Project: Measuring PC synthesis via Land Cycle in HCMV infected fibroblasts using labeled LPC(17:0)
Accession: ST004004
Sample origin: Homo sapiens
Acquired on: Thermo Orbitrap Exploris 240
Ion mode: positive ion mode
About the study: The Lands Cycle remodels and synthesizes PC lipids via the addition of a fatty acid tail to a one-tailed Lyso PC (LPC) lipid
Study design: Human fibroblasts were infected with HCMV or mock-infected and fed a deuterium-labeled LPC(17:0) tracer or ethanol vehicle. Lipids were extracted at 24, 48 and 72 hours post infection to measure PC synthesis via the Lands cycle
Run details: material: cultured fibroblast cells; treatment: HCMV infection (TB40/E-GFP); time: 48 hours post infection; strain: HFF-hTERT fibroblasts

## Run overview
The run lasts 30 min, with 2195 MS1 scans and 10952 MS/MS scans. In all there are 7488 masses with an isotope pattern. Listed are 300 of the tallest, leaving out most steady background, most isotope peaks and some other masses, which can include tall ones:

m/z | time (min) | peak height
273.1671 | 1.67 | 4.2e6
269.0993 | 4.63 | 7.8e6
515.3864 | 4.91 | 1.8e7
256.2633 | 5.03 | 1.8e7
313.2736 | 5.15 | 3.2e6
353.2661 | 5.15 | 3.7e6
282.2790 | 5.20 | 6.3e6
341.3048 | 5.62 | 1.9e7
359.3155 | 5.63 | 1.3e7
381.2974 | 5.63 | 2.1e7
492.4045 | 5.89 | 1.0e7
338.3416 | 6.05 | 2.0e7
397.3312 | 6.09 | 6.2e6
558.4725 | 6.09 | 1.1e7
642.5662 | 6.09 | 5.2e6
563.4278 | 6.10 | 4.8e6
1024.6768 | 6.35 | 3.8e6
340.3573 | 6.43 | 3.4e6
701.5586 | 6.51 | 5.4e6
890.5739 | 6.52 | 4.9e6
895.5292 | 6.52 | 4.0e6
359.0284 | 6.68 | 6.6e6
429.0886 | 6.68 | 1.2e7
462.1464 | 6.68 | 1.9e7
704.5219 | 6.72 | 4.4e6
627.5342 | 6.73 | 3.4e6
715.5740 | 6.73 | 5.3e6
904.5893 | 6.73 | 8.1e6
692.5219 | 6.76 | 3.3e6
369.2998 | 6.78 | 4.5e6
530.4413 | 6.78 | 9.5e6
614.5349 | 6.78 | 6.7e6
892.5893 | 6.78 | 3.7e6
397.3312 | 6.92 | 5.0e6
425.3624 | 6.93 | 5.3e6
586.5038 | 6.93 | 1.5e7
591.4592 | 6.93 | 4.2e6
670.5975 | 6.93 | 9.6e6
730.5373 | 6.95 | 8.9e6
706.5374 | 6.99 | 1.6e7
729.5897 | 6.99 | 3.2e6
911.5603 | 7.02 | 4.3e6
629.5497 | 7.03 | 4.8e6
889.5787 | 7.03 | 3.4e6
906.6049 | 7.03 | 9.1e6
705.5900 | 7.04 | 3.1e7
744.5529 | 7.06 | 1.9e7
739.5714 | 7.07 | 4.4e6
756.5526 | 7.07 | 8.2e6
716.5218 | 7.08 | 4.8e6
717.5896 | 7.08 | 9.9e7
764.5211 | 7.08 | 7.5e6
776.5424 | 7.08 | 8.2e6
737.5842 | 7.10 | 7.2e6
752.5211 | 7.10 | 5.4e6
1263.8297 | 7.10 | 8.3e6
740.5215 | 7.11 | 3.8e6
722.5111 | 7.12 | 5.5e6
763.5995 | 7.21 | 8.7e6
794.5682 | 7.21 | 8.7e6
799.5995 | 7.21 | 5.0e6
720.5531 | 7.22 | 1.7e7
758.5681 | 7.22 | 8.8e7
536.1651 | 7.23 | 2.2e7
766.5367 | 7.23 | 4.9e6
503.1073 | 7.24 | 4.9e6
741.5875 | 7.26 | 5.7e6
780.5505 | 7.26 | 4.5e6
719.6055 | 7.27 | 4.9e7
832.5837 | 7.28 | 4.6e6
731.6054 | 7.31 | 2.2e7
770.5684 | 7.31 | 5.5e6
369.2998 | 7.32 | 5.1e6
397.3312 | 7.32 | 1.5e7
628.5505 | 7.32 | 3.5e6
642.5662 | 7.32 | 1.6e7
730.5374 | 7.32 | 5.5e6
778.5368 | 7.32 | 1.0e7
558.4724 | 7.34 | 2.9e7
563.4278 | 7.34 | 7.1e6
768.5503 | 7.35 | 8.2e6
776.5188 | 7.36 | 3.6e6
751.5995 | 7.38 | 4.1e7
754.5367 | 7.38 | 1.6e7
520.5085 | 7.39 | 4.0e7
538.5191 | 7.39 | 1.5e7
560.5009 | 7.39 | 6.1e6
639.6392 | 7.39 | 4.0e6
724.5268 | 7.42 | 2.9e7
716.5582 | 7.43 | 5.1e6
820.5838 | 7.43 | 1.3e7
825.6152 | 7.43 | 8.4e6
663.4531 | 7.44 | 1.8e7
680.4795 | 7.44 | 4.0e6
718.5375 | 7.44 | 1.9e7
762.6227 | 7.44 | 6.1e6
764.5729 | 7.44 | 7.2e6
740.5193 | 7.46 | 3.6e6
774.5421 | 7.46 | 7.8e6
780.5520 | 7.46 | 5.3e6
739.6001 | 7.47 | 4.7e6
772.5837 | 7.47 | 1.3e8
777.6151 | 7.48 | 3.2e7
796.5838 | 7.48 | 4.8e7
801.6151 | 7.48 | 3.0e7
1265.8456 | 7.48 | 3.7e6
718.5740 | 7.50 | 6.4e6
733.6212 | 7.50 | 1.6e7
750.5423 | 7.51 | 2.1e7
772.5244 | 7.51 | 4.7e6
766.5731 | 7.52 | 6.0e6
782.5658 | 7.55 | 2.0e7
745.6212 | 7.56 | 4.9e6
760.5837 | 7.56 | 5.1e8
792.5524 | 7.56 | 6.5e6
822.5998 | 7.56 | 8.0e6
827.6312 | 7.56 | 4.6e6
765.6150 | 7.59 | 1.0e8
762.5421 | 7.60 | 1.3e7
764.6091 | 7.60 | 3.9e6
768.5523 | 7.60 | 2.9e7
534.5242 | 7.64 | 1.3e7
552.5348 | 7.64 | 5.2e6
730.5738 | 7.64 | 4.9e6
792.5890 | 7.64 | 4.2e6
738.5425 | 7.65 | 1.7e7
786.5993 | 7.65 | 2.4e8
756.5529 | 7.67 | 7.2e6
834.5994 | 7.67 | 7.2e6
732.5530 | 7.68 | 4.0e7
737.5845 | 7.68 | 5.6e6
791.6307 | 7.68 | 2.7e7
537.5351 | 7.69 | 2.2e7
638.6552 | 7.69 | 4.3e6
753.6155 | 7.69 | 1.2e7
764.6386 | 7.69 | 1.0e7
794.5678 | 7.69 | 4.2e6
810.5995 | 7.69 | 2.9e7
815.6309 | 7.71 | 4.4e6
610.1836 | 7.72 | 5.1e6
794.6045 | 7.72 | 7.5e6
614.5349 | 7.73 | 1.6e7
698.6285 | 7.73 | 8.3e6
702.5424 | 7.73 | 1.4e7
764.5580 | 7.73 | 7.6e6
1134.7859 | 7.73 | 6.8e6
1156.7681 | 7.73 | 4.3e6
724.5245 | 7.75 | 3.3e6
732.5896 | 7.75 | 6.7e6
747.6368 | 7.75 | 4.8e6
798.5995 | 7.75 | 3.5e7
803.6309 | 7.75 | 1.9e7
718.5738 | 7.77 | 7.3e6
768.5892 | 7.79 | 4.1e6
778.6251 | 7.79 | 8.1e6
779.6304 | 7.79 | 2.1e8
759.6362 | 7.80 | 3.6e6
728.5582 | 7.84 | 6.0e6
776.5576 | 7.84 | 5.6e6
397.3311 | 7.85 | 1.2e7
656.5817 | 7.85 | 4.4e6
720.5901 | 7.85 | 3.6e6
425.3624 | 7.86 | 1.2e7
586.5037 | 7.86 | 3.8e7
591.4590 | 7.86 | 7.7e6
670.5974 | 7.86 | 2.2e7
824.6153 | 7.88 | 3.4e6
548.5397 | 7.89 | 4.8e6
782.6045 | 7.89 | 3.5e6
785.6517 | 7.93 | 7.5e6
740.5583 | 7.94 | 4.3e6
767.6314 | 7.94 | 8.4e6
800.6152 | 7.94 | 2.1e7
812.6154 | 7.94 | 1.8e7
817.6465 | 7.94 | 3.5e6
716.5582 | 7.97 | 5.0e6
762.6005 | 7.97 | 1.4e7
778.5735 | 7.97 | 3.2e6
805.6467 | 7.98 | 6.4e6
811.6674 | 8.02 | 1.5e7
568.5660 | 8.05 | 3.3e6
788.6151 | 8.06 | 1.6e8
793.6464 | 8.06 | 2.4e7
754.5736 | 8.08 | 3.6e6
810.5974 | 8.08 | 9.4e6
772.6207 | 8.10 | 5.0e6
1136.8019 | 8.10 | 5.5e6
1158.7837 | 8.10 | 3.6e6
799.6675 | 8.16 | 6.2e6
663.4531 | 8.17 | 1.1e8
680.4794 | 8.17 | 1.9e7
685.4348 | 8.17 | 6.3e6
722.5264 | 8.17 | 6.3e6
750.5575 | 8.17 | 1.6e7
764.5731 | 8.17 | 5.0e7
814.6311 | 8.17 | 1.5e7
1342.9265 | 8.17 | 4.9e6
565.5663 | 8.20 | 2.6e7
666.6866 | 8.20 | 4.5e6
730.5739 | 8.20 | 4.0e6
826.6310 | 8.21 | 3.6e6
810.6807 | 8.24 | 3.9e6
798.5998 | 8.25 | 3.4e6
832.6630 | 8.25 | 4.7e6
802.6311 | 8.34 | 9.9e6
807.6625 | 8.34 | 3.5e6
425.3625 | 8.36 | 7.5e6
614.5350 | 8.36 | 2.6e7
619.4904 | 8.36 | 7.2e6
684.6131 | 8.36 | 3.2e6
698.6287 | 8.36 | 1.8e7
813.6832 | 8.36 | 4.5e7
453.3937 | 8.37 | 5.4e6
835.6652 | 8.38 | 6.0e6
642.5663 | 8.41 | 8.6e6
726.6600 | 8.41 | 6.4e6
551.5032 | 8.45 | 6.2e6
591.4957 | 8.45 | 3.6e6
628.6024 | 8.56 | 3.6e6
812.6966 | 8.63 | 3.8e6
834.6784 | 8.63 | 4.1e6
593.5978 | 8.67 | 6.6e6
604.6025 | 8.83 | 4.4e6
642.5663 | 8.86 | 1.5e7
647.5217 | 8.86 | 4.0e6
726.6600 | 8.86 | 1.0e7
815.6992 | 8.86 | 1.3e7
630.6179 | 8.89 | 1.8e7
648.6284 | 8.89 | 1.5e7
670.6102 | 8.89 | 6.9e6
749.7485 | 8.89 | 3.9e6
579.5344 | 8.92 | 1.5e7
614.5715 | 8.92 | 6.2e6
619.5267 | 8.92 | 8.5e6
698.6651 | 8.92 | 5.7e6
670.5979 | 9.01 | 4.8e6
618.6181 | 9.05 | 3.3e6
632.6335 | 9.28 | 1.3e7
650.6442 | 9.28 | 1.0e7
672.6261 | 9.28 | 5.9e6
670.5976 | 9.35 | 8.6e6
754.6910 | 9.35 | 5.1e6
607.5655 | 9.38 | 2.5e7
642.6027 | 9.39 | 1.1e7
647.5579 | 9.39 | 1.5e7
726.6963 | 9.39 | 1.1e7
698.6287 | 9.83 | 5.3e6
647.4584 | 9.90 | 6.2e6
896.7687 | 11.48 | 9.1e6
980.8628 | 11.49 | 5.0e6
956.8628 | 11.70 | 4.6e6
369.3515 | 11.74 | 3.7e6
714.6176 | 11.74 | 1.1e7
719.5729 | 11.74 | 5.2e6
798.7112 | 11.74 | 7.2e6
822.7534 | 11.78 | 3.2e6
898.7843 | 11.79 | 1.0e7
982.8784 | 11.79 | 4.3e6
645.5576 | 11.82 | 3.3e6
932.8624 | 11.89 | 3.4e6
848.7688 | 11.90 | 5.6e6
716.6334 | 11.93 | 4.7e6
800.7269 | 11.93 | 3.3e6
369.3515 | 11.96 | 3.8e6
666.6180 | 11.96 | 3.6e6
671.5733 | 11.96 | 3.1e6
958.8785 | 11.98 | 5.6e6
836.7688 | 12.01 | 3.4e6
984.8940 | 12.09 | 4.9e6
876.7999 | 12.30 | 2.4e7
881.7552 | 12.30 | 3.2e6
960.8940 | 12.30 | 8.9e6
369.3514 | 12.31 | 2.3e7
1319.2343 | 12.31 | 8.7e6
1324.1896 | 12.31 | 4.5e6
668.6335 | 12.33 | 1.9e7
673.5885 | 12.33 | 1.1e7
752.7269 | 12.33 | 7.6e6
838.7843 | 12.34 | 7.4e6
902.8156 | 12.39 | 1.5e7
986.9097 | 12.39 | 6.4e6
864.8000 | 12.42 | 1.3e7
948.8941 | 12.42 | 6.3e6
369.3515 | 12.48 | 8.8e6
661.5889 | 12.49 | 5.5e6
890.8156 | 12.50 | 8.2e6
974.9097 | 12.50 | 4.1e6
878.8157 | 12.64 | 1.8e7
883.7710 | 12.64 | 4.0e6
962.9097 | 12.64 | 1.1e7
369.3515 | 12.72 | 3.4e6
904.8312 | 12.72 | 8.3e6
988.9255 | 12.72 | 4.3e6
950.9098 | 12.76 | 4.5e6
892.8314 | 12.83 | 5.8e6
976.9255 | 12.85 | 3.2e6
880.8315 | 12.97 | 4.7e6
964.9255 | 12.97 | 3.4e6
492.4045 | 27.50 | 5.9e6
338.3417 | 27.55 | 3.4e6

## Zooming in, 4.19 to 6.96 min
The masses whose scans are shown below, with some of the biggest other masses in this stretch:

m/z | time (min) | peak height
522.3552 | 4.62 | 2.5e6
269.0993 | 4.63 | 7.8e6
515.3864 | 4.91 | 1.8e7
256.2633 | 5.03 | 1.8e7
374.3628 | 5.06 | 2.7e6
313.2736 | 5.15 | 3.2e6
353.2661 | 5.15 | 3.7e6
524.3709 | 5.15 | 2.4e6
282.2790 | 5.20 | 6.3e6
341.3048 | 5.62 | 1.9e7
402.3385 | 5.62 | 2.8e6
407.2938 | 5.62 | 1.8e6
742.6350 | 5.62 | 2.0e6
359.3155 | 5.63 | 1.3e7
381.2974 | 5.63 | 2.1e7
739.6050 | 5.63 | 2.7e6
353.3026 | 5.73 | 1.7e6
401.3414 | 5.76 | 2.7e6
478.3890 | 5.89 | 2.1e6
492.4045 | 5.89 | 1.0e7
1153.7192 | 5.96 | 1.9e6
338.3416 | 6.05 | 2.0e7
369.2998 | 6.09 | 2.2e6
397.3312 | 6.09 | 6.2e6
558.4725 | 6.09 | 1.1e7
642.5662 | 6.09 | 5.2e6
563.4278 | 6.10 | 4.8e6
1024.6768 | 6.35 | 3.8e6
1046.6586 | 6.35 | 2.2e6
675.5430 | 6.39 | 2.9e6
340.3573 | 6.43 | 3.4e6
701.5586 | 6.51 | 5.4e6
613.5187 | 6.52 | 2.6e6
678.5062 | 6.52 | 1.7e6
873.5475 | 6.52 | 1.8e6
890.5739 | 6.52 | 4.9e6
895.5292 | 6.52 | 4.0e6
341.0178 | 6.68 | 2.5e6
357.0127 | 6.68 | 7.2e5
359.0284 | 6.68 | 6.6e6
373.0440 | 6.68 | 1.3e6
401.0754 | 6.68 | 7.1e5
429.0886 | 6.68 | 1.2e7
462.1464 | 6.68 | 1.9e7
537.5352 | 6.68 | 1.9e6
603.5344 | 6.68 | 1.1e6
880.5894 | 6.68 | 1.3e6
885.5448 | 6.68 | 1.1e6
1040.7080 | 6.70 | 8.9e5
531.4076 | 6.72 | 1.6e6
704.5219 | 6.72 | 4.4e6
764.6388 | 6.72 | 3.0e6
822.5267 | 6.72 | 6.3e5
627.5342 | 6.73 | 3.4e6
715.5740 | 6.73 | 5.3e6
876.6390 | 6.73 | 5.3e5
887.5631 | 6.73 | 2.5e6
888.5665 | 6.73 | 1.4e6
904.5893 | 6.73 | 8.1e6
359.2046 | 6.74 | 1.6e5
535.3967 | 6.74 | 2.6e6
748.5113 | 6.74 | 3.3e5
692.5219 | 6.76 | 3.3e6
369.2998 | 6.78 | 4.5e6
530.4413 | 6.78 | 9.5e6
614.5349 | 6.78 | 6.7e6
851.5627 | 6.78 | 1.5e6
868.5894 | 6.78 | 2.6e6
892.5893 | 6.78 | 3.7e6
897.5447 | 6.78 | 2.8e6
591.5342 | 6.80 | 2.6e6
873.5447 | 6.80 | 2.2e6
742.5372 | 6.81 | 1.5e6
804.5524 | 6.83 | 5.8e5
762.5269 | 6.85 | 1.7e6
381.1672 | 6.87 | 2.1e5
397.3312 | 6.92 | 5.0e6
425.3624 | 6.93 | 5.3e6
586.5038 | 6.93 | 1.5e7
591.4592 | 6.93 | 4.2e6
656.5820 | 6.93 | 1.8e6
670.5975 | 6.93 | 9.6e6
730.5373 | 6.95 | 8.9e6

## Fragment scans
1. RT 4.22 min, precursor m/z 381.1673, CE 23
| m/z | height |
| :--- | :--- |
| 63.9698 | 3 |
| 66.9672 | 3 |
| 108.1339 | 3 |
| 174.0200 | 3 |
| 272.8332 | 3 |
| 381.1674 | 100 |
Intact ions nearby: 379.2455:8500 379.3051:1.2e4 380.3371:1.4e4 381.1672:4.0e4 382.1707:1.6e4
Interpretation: Best ion formula, uncertain: C21H26NaO5+. This ion alone may not settle the call.

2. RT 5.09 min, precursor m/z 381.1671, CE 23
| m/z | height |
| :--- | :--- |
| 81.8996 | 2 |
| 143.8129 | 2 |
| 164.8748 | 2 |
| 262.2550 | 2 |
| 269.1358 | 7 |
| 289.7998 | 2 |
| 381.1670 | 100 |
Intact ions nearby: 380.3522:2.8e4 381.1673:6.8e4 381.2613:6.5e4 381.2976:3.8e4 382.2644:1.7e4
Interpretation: Best ion formula, uncertain: C21H26NaO5+. This ion alone may not settle the call. The spectrum may be mixed.

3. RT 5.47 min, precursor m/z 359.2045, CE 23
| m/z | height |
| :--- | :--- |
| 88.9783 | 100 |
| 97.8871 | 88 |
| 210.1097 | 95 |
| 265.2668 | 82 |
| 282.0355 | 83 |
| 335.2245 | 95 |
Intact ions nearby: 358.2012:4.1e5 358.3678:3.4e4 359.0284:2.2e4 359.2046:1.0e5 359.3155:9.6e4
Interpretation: Best ion formula, uncertain: C21H28NO4+. The selected precursor is its M+1 isotope peak. The spectrum may be mixed.

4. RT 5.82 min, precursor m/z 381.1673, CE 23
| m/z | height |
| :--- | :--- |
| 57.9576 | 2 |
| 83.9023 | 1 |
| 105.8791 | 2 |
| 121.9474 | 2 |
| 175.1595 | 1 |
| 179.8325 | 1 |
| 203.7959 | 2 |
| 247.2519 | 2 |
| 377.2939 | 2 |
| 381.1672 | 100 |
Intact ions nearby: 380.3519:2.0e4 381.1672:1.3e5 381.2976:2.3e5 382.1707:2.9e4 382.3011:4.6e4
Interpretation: Best ion formula, uncertain: C21H26NaO5+. The spectrum may be mixed.

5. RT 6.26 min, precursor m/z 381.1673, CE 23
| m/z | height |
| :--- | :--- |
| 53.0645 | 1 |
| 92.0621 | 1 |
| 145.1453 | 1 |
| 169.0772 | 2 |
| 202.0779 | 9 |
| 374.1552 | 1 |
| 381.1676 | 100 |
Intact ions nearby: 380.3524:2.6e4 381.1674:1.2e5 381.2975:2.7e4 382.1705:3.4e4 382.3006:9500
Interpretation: Fragment formulas: 202.0779 C11H9FN3+, 169.0772 C8H10FN2O+, 145.1453 C6H17N4+. C16H22FN6O4+ fits the precursor's mass; [M+H]+ of C16H21FN6O4. Structure not assigned.

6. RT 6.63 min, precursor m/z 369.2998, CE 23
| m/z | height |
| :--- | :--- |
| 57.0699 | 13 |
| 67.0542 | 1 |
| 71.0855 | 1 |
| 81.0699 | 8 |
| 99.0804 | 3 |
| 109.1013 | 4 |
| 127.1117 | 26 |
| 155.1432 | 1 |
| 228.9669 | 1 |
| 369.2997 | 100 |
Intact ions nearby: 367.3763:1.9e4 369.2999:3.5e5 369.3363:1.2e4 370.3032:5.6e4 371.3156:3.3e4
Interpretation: The ion is C22H41O4+. Class: Fatty Acyls.

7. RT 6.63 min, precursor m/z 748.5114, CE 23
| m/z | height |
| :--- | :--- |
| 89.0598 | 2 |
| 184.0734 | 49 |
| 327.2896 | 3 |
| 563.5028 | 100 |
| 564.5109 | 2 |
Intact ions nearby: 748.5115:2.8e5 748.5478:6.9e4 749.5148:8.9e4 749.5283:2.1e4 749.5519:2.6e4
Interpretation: [M+H]+ of PS 33:1, C39H74NO10P (rule-based lipid annotation).

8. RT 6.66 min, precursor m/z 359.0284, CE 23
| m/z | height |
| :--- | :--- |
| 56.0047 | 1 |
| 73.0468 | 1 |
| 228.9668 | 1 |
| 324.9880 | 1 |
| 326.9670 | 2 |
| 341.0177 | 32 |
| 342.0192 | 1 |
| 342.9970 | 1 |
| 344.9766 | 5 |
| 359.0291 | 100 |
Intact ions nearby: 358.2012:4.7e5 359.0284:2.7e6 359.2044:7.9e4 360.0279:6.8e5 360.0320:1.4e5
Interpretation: Reads as siloxane background ion.

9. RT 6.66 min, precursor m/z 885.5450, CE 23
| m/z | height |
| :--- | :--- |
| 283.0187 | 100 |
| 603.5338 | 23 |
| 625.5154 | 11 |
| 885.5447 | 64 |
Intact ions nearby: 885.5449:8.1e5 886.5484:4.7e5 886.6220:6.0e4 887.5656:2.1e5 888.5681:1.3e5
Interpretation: C45H83NaO13P+; most likely C45H83O13P as [M+Na]+. No structure assigned. Class: Glycerophospholipids.

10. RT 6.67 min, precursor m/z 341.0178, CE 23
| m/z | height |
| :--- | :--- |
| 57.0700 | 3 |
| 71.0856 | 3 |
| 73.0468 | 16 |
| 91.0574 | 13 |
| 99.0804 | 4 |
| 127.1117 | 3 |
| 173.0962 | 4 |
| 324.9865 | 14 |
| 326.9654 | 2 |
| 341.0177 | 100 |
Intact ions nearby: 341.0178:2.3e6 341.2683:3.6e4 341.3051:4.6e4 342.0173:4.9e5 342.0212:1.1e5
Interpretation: No confident formula. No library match.

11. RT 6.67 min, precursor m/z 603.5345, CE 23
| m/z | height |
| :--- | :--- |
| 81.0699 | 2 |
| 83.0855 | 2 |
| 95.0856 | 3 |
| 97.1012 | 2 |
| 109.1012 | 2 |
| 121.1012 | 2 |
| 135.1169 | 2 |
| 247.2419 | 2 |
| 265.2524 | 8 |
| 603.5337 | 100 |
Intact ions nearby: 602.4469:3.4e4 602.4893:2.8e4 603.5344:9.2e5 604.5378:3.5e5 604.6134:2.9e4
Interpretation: Comes out with scan 9, whose fragments include this mass, so it may be a piece formed before the scan. Going by this scan only: Peaks explained: 265.2524 C18H33O+, 95.0856 C7H11+, 83.0855 C6H11+, 81.0699 C6H9+. The ion is C39H71O4+. Class: Glycerolipids.

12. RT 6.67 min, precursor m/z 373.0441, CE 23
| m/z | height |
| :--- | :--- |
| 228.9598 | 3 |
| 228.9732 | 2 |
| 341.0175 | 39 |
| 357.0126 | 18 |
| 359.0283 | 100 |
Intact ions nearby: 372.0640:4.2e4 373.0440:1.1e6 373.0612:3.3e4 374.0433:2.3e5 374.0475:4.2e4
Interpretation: Reads as siloxane background ion.

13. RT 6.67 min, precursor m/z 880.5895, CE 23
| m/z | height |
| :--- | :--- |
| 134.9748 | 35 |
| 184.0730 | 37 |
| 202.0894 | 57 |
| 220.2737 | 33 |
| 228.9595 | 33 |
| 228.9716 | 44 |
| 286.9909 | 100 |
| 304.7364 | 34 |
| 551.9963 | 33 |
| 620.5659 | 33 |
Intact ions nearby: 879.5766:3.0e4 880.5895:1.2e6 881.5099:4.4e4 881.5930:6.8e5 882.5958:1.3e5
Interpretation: Comes out with scan 9, and the two masses fit one molecule, C45H83O13P, as [M+Na]+ there and [M+NH4]+ here. The ion is then C45H87NO13P+.

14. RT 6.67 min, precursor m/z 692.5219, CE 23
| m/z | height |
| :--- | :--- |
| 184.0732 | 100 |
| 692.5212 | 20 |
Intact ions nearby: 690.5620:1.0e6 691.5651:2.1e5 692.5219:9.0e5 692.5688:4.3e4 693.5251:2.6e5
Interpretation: C37H75NO8P+; most likely C37H74NO8P as [M+H]+. No structure assigned. Class: Glycerophospholipids.

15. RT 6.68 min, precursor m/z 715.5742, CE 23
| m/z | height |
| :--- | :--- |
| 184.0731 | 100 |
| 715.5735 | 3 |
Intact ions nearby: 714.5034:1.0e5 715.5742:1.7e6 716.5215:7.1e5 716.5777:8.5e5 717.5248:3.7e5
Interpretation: Probably SM 35:2;O2, C40H79N2O6P, as [M+H]+.

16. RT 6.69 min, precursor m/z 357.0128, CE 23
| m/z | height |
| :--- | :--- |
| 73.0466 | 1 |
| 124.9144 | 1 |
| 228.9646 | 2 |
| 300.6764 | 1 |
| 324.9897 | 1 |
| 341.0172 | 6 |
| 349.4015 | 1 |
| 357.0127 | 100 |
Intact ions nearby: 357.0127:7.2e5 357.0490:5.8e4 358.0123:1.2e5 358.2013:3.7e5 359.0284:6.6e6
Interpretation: Reads as siloxane background ion. A better scan would help confirm this.

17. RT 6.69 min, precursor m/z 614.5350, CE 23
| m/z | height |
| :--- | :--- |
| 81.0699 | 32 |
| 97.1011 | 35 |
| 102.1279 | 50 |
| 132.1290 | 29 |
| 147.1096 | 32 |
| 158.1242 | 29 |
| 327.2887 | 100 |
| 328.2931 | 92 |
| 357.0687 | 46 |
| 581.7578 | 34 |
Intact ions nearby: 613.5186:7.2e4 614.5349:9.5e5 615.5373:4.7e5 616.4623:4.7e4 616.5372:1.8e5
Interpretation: The ion is C36H72NO6+. A better scan would help confirm this.

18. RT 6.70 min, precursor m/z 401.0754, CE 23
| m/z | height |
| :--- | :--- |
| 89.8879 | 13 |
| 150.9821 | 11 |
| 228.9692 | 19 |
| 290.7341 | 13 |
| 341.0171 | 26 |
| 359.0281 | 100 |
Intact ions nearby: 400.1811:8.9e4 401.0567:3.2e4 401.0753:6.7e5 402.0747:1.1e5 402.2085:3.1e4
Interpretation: Reads as siloxane background ion. A better scan would help confirm this.

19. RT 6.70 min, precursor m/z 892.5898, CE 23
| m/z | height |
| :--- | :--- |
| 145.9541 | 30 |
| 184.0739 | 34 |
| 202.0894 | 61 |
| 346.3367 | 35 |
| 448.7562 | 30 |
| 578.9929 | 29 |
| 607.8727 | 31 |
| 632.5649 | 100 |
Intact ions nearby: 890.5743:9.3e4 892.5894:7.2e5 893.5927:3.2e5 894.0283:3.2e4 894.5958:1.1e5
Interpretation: Best ion formula, uncertain: C46H87NO13P+. This ion alone may not settle the call.

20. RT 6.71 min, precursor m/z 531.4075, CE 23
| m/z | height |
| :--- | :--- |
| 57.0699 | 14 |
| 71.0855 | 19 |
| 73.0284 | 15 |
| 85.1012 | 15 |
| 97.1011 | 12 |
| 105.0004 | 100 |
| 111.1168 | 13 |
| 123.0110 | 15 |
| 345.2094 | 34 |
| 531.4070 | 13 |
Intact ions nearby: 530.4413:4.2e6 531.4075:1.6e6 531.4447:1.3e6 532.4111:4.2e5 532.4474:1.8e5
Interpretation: C30H59O5S+; most likely C30H58O5S as [M+H]+. No structure assigned. Class: Carboxylic acids and derivatives.
Ranked candidates for C30H58O5S [M+H]+: 44% Didodecyl 3,3'-sulphinylbispropionate, CCCCCCCCCCCCOC(=O)CC[S+]([O-])CCC(=O)OCCCCCCCCCCCC | 4% CCCCCCCCCCCCOC(=O)CCSCCC(=O)OCCCCCCC(O)CCCCC | 3% CCCCCCCCCCCCOC(=O)CCSCC(O)C(=O)OCCCCCCCCCCCC | 3% CCCCCCCCCCCCOC(=O)CCSCCC(=O)OCCCCCCCCCCCCO (in silico) | 46% something else

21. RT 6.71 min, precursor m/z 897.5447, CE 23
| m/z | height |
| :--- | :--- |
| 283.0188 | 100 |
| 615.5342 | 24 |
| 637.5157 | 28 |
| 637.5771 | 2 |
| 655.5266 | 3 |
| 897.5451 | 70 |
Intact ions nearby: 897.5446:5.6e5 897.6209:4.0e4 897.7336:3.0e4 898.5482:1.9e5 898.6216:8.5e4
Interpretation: C46H83NaO13P+; most likely C46H83O13P as [M+Na]+. No structure assigned. Class: Glycerophospholipids.

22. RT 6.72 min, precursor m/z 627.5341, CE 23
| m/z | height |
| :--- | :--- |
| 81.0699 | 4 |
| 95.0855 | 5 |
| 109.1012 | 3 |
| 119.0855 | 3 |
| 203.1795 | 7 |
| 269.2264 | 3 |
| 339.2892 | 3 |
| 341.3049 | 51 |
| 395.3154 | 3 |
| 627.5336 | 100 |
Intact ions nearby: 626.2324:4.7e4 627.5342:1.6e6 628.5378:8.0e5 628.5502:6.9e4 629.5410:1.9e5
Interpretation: The ion is C41H71O4+. Class: Glycerolipids.

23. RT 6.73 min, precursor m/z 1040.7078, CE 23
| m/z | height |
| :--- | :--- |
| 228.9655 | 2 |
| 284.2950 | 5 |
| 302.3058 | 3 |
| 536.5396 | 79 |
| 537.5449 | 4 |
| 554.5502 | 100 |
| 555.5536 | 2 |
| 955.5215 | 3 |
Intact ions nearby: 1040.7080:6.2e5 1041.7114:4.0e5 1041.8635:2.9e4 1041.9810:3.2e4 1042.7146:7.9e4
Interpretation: The ion is C53H102NO18+. Much of the strong signal is not assigned to this ion.

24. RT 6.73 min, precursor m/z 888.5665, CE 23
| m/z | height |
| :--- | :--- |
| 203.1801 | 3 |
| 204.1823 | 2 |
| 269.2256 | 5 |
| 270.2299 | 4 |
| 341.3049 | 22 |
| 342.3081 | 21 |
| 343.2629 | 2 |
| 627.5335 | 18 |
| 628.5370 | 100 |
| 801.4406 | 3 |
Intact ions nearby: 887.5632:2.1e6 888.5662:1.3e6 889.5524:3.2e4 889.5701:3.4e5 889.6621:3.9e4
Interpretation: The ion is C47H84O13P+. The selected precursor is its M+1 isotope peak.

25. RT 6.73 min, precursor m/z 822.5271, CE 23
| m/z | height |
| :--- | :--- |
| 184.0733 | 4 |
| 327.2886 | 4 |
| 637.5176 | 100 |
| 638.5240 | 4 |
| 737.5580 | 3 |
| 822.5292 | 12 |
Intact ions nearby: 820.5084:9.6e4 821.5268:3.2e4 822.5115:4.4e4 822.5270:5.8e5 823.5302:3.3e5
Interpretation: Fragments are those of a phosphatidylserine. Mass fits PS 39:6, C45H76NO10P, as [M+H]+.

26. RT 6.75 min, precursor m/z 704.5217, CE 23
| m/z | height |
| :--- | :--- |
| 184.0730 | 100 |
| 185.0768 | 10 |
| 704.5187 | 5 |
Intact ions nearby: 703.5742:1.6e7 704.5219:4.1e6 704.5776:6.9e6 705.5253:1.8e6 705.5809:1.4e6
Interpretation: [M+H]+ of PC 30:1, C38H74NO8P.

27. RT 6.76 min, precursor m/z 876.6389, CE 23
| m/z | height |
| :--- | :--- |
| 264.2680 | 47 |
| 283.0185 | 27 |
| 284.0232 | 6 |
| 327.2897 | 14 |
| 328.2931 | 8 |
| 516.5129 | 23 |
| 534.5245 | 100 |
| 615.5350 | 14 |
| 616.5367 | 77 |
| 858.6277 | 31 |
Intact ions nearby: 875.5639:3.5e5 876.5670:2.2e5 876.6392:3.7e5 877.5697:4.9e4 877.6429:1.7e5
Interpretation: Fragments: 858.6277 C47H88NO12+, 534.5245 C35H68NO2+, 516.5129 C35H66NO+, 327.2897 C20H39O3+, 264.2680 C18H34N+. C47H90NO13+; most likely C47H89NO13 as [M+H]+. No structure assigned. Class: Sphingolipids.

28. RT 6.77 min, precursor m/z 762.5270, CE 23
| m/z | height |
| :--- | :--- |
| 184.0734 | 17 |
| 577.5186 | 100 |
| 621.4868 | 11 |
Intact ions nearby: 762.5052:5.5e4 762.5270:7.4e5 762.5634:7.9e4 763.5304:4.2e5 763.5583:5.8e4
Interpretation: Fragments: 621.4868 C34H70O7P+, 577.5186 C37H69O4+, 184.0734 C5H15NO4P+. C40H77NO10P+; most likely C40H76NO10P as [M+H]+. No structure assigned. Class: Glycerophospholipids.

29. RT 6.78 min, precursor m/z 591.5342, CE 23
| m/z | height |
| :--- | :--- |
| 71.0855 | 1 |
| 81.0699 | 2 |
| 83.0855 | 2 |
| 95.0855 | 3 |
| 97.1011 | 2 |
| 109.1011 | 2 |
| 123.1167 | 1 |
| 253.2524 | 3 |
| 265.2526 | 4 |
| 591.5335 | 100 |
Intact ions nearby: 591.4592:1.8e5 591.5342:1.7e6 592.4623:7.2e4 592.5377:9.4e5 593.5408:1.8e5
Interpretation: The ion is C38H71O4+. Class: Glycerolipids.

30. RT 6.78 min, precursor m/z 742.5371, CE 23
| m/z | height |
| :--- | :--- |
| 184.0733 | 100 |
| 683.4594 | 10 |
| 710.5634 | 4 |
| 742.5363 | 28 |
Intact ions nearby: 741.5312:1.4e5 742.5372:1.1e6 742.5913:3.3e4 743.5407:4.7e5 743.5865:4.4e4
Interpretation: The ion is C41H77NO8P+.

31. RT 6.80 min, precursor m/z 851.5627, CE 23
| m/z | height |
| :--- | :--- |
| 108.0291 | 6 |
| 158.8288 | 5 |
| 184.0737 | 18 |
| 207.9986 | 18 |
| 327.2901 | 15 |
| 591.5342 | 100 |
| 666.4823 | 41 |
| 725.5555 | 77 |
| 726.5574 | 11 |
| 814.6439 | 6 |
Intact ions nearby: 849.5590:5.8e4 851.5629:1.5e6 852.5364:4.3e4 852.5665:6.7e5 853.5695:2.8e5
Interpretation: C44H84O13P+; most likely C44H83O13P as [M+H]+. No structure assigned. Class: Glycerophospholipids.

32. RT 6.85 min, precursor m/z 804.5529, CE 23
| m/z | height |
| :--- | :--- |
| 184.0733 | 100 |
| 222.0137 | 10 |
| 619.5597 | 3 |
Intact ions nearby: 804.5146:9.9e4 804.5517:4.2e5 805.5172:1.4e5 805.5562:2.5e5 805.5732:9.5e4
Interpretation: PC 38:7, C46H78NO8P, [M+H]+; phosphatidylcholine by its class-specific fragments. Sum composition; the individual chains are not resolved.

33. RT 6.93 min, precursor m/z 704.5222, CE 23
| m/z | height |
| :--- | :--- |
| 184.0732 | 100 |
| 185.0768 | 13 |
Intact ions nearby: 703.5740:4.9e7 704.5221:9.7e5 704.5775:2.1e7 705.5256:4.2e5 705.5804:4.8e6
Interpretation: C38H75NO8P+; most likely C38H74NO8P as [M+H]+. No structure assigned. Class: Glycerophospholipids.

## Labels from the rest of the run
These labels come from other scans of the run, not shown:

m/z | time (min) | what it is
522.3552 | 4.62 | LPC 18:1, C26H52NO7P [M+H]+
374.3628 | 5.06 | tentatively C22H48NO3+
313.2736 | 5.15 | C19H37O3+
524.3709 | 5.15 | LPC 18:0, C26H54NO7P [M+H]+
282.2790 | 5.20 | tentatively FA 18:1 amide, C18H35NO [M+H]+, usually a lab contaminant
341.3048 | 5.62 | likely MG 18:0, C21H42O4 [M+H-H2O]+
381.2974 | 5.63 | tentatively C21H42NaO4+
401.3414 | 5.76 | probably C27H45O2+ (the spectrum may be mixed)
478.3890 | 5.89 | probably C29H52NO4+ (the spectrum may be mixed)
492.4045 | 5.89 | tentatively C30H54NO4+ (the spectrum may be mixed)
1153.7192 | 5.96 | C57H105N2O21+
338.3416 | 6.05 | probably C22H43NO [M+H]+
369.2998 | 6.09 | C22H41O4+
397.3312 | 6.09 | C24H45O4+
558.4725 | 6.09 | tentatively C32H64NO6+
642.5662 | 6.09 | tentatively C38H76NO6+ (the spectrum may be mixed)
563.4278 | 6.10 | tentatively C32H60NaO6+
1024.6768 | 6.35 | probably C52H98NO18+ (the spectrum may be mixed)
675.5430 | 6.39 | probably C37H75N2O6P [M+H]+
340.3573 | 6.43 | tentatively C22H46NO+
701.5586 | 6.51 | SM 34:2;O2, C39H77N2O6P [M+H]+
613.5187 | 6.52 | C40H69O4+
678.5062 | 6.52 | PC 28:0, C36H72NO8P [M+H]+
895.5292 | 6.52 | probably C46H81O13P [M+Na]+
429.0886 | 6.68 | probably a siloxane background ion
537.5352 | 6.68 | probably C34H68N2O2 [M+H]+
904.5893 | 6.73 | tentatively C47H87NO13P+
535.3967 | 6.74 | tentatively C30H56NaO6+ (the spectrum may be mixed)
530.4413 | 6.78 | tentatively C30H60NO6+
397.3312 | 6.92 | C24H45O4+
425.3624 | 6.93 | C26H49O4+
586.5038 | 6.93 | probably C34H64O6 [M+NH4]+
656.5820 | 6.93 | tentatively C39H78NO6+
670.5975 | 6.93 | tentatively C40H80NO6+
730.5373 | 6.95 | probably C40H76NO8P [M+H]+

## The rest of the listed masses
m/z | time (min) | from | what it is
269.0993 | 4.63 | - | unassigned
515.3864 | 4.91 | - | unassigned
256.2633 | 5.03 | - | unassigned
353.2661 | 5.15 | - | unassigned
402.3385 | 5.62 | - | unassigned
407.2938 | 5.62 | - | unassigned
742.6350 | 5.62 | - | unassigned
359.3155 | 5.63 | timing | probably [M+H]+ of the molecule that gives 381.2974 (tentatively C21H42O4)
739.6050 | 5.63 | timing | probably [2M+Na]+ of the molecule that gives 341.3048 (likely MG 18:0)
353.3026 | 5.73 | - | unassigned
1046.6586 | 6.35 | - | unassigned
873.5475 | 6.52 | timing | probably [M+H]+ of the molecule that gives 895.5292 (C46H81O13P)
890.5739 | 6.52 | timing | probably [M+NH4]+ of the molecule that gives 895.5292 (C46H81O13P)
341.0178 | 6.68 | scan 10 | unassigned
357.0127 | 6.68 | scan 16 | probably a siloxane background ion
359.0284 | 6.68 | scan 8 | probably a siloxane background ion
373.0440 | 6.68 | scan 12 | probably a siloxane background ion
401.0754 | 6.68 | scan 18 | probably a siloxane background ion
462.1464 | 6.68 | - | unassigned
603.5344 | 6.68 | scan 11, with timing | C39H71O4+, probably an in-source fragment of the molecule that gives 885.5448 (C45H83O13P)
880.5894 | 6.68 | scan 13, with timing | probably [M+NH4]+ of the molecule that gives 885.5448 (C45H83O13P)
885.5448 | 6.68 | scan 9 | probably C45H83O13P [M+Na]+
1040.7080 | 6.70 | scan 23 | probably C53H102NO18+ (the spectrum may be mixed)
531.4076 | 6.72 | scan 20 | probably C30H58O5S [M+H]+
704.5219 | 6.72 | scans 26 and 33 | PC 30:1, C38H74NO8P [M+H]+
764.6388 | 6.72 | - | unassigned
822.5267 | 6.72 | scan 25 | PS 39:6, C45H76NO10P [M+H]+
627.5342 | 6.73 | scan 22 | C41H71O4+
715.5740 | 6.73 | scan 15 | likely SM 35:2;O2, C40H79N2O6P [M+H]+
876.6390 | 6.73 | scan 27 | probably C47H89NO13 [M+H]+
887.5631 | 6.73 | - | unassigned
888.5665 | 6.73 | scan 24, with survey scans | probably an isotope peak of 887.5631
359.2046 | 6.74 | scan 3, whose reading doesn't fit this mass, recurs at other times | unassigned (perhaps background, or a peak's tail)
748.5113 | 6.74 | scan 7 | PS 33:1, C39H74NO10P [M+H]+
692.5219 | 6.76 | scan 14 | probably C37H74NO8P [M+H]+
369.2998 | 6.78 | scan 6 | C22H41O4+
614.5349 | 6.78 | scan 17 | probably C36H72NO6+
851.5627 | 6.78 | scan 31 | probably C44H83O13P [M+H]+
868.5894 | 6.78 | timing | probably [M+NH4]+ of the molecule that gives 851.5627 (C44H83O13P)
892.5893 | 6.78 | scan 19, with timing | probably [M+NH4]+ of the molecule that gives 897.5447 (C46H83O13P)
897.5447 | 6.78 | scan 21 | probably C46H83O13P [M+Na]+
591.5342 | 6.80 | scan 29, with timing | C38H71O4+, probably an in-source fragment of the molecule that gives 851.5627 (C44H83O13P)
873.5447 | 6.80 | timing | probably [M+Na]+ of the molecule that gives 851.5627 (C44H83O13P)
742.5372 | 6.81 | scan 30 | C41H77NO8P+
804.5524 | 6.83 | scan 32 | PC 38:7, C46H78NO8P [M+H]+
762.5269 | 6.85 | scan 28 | probably C40H76NO10P [M+H]+
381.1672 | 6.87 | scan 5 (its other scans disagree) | probably C16H21FN6O4 [M+H]+
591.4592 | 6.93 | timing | probably [M+Na]+ of the molecule that gives 586.5038 (C34H64O6)

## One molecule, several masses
- At 5.62 min, 2 masses probably come from one molecule, likely MG 18:0 (C21H42O4): 341.3048 [M+H-H2O]+ and 739.6050 [2M+Na]+.
- At 5.63 min, 2 masses probably come from one molecule, C21H42O4: 381.2974 [M+Na]+ and 359.3155 [M+H]+.
- At 6.52 min, 3 masses probably come from one molecule, C46H81O13P: 895.5292 [M+Na]+, 873.5475 [M+H]+ and 890.5739 [M+NH4]+.
- At 6.68 min, 3 masses probably come from one molecule, C45H83O13P: 885.5448 [M+Na]+, 880.5894 [M+NH4]+ and 603.5344 fragment.
- At 6.78 min, 2 masses probably come from one molecule, C46H83O13P: 897.5447 [M+Na]+ and 892.5893 [M+NH4]+.
- At 6.78 min, 4 masses probably come from one molecule, C44H83O13P: 851.5627 [M+H]+, 873.5447 [M+Na]+, 868.5894 [M+NH4]+ and 591.5342 fragment.
- At 6.93 min, 2 masses probably come from one molecule, C34H64O6: 586.5038 [M+NH4]+ and 591.4592 [M+Na]+.